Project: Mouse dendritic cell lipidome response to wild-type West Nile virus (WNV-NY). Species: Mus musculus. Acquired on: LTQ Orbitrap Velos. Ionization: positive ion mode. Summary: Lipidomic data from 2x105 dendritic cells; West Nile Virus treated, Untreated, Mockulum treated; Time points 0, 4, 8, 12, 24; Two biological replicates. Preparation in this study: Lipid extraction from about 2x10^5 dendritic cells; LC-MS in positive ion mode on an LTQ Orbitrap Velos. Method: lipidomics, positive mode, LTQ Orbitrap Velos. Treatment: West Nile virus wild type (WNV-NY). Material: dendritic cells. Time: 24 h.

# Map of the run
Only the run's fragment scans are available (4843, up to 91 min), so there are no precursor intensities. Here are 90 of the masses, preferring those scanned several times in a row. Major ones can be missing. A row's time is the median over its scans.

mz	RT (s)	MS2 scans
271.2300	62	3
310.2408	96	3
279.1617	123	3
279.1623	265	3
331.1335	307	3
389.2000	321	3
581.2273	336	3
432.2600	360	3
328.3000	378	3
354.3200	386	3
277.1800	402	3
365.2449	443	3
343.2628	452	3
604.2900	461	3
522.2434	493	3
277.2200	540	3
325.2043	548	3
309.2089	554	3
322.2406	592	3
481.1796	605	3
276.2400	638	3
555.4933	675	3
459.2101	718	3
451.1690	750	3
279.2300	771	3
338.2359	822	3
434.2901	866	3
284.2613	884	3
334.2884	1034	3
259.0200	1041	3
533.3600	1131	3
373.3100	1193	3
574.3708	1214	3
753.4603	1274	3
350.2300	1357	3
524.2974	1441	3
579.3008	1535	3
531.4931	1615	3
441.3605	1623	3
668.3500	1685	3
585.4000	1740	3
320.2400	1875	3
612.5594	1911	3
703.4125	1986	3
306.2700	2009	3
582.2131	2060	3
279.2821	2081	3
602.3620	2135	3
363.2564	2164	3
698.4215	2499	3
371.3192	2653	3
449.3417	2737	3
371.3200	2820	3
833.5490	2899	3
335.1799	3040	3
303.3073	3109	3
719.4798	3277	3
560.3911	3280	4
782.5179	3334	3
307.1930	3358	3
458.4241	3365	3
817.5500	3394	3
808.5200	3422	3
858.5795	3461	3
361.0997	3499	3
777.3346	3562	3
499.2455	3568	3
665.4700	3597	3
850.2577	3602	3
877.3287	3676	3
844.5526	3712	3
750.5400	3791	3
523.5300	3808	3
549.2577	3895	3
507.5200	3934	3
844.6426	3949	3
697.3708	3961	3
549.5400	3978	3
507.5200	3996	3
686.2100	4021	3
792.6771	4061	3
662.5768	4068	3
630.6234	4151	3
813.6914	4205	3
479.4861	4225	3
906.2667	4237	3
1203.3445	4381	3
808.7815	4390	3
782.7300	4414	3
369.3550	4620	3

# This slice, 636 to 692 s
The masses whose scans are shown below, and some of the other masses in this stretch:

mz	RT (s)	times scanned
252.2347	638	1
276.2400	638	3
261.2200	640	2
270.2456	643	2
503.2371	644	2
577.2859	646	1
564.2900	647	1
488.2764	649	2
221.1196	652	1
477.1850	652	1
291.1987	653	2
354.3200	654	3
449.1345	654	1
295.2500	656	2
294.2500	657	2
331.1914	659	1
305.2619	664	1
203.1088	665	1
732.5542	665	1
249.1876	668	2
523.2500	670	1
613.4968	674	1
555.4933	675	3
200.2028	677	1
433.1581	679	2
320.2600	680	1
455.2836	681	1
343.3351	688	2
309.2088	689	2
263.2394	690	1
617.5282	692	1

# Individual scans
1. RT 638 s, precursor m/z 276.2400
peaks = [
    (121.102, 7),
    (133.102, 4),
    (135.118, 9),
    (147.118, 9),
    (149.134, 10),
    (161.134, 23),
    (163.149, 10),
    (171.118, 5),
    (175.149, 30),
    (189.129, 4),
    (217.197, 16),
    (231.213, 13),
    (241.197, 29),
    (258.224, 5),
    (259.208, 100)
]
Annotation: Not annotated.

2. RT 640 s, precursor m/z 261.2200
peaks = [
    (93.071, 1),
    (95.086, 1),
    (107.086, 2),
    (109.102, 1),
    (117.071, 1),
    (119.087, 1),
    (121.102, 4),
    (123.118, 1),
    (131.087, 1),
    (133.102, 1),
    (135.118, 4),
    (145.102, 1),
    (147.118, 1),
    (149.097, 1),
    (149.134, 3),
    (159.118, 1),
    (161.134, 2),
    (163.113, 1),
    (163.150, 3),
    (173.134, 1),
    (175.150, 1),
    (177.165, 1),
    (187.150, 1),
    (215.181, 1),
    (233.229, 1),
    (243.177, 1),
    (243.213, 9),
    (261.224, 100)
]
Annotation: Low-mass fragments fit 123.118 C9H15+, 109.102 C8H13+, 95.086 C7H11+.

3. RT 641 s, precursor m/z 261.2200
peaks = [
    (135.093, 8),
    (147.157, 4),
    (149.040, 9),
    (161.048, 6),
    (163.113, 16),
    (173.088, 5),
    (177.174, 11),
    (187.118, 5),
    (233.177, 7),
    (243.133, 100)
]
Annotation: No confident match or formula.

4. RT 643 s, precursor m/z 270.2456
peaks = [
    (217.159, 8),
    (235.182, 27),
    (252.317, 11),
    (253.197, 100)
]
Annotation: The ion is C16H32NO2+. A better scan would help confirm this. Some main peaks are unassigned, so the spectrum may be mixed.

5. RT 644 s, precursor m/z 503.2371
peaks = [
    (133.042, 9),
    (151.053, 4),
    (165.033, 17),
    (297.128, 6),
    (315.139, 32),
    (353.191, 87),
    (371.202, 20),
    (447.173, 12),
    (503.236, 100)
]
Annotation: Losses from the precursor: C4H8 to 447.173. Candidate ion formulas, none certain: C24H41O7P2+, score 0.79. Top candidate: [M+H]+ of C24H40O7P2. Assuming C24H41O7P2+: assigned ions: 447.173 C20H33O7P2+, 353.191 C19H30O4P+, 297.128 C15H22O4P+, 165.033 C5H10O4P+, 151.053 C5H12O3P+.

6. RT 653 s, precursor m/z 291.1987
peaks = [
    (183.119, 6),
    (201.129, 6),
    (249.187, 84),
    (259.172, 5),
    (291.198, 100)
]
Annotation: The ion is C18H27O3+.
Assigned peaks:
291.198 = C18H27O3+ (precursor)
259.172 = C17H23O2+ (loss of CH4O)
249.187 = C16H25O2+ (loss of C2H2O)
201.129 = C14H17O+ (loss of C4H10O2)

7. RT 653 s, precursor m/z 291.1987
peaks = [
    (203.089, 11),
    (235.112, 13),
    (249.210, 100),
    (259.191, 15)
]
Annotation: The ion is C18H27O3+. A better scan would help confirm this. Some main peaks are unassigned, so the spectrum may be mixed.

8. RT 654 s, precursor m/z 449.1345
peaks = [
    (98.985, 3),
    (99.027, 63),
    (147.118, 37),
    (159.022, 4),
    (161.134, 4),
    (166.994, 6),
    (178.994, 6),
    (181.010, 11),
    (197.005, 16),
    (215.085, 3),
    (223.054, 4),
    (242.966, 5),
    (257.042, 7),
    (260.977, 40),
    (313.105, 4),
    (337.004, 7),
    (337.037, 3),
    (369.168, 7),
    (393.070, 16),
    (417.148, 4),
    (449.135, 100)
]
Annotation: Losses from the precursor: HPO3 to 369.168. Low-mass fragments fit 161.134 C12H17+, 147.118 C11H15+. Candidate ion formulas, none certain: C19H31O6P2S+, score 0.38.

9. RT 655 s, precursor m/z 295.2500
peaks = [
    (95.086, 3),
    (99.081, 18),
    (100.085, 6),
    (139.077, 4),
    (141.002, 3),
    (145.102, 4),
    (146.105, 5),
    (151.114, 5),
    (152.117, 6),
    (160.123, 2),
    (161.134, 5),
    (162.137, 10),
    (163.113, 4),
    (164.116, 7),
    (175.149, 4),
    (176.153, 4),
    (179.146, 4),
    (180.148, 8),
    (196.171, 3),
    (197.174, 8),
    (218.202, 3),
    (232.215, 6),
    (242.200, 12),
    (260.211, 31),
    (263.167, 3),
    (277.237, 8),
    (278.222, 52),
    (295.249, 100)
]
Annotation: Losses from the precursor: NH3 to 278.222, H2O + NH3 to 260.211. Low-mass fragments fit 95.086 C7H11+. Candidate ion formulas, none certain: C14H32N4NaO+, score 0.20.

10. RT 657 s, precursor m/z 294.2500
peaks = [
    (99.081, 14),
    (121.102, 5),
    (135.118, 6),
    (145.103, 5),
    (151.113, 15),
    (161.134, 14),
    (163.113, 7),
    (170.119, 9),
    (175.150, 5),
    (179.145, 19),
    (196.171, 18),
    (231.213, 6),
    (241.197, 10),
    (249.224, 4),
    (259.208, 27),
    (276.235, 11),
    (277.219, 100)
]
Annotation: Unknown.

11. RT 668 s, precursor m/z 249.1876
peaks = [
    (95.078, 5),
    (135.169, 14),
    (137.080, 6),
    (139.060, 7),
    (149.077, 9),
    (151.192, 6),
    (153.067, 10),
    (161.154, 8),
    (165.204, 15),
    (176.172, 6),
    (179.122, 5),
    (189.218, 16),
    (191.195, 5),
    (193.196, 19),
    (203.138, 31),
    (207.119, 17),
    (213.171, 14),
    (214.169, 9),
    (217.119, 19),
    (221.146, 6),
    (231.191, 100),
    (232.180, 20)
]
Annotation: Low-mass fragments fit 161.154 C9H21O2+.

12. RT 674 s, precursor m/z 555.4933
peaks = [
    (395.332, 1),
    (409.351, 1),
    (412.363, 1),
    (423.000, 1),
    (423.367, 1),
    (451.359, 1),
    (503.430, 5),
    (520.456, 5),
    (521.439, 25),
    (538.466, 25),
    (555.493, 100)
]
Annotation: Tentative composition C36H63N2O2+. Another ion of the same compound would help confirm this.
Assigned peaks:
555.493 = C36H63N2O2+ (precursor)
538.466 = C36H60NO2+ (loss of NH3)
520.456 = C36H58NO+ (loss of H2O + NH3)
423.367 = C30H47O+
409.351 = C29H45O+

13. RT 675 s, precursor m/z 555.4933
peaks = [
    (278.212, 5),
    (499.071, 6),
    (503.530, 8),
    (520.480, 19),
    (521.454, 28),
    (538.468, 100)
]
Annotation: A weak lead: FA 18:3 amide, C18H31NO, [2M+H]+. Another ion of the same compound would help confirm this.
Assigned peaks:
538.468 = C36H60NO2+ (loss of NH3)
520.480 = C36H60N2+•

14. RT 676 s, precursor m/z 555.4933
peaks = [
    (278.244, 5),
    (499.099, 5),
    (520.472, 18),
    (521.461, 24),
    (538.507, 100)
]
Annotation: Tentative composition C36H63N2O2+. Another ion of the same compound would help confirm this. Some main peaks are unassigned, so the spectrum may be mixed.

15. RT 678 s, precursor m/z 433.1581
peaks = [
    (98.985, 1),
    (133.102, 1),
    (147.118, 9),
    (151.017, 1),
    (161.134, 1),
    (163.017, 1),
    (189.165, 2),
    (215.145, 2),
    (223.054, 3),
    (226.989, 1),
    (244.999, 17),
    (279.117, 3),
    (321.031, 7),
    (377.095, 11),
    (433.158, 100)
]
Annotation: Losses from the precursor: C4H8 to 377.095. Low-mass fragments fit 161.134 C12H17+, 147.118 C11H15+. Candidate ion formulas, none certain: C19H31O7P2+, score 0.36; C24H27NaO4P+, score 0.09.

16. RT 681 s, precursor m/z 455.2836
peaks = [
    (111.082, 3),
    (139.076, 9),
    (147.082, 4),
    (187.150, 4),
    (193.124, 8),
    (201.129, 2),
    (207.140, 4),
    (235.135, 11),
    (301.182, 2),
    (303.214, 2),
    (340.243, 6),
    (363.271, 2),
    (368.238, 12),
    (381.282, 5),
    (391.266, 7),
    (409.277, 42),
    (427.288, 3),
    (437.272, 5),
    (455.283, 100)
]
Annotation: Tentative composition C28H39O5+.
Assigned peaks:
455.283 = C28H39O5+ (precursor)
437.272 = C28H37O4+ (loss of H2O)
427.288 = C27H39O4+ (loss of CO)
409.277 = C27H37O3+ (loss of CH2O2)
391.266 = C27H35O2+ (loss of CH2O2 + H2O)
381.282 = C26H37O2+ (loss of C2H2O3)
368.238 = C24H32O3+•
363.271 = C26H35O+ (loss of C2H4O4)
340.243 = C23H32O2+•
303.214 = C23H27+
301.182 = C19H25O3+
235.135 = C14H19O3+
207.140 = C13H19O2+
201.129 = C14H17O+
193.124 = C12H17O2+
187.150 = C14H19+
147.082 = C10H11O+
139.076 = C8H11O2+
111.082 = C7H11O+

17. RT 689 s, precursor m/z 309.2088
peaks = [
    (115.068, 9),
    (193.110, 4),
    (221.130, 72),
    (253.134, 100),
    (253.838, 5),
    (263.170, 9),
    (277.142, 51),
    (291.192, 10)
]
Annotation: The ion is C18H29O4+. A better scan would help confirm this. Some main peaks are unassigned, so the spectrum may be mixed.

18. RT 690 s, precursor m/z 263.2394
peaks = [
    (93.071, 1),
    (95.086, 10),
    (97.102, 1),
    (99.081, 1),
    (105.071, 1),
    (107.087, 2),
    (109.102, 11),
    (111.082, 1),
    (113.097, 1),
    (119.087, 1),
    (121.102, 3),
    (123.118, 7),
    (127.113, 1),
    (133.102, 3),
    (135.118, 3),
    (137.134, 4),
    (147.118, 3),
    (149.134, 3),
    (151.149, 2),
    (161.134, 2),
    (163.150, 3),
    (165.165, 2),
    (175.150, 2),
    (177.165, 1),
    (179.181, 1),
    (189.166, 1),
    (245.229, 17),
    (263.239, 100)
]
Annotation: Likely the lipid FA 18:2 (C18H32O2, [M+H-H2O]+).
Assigned peaks:
263.239 = C18H31O+ (precursor)
245.229 = C18H29+ (loss of H2O)
189.166 = C14H21+ (loss of C4H10O)
179.181 = C13H23+ (loss of C5H8O)
177.165 = C13H21+ (loss of C5H10O)
175.150 = C13H19+ (loss of C5H12O)
165.165 = C12H21+ (loss of C6H10O)
163.150 = C12H19+
161.134 = C12H17+
151.149 = C11H19+
149.134 = C11H17+
147.118 = C11H15+
137.134 = C10H17+
135.118 = C10H15+
133.102 = C10H13+
127.113 = C8H15O+
123.118 = C9H15+
121.102 = C9H13+
119.087 = C9H11+
113.097 = C7H13O+
111.082 = C7H11O+
109.102 = C8H13+
107.087 = C8H11+
105.071 = C8H9+
99.081 = C6H11O+
97.102 = C7H13+
95.086 = C7H11+
93.071 = C7H9+

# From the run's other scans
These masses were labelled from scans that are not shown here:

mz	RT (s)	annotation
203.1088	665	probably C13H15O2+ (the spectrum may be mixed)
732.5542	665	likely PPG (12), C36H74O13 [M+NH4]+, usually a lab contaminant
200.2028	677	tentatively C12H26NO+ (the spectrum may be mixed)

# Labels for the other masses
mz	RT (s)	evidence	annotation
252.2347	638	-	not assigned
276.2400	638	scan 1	not assigned
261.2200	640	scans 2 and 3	not assigned
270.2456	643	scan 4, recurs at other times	probably C16H32NO2+ (the spectrum may be mixed) (perhaps background, or a peak's tail)
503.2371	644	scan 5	not assigned
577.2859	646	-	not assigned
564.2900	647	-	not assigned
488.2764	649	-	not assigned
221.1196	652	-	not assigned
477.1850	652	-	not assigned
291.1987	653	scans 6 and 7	C18H27O3+
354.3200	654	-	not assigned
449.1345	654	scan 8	not assigned
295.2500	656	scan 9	not assigned
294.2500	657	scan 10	not assigned
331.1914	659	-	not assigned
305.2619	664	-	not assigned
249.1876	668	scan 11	not assigned
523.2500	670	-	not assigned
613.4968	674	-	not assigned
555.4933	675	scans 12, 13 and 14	tentatively FA 18:3 amide, C18H31NO [2M+H]+
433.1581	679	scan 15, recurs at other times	not assigned (perhaps background, or a peak's tail)
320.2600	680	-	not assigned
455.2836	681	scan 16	tentatively C28H39O5+
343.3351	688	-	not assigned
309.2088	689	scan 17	probably C18H29O4+ (the spectrum may be mixed)
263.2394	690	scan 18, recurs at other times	likely FA 18:2, C18H32O2 [M+H-H2O]+ (perhaps background, or a peak's tail)
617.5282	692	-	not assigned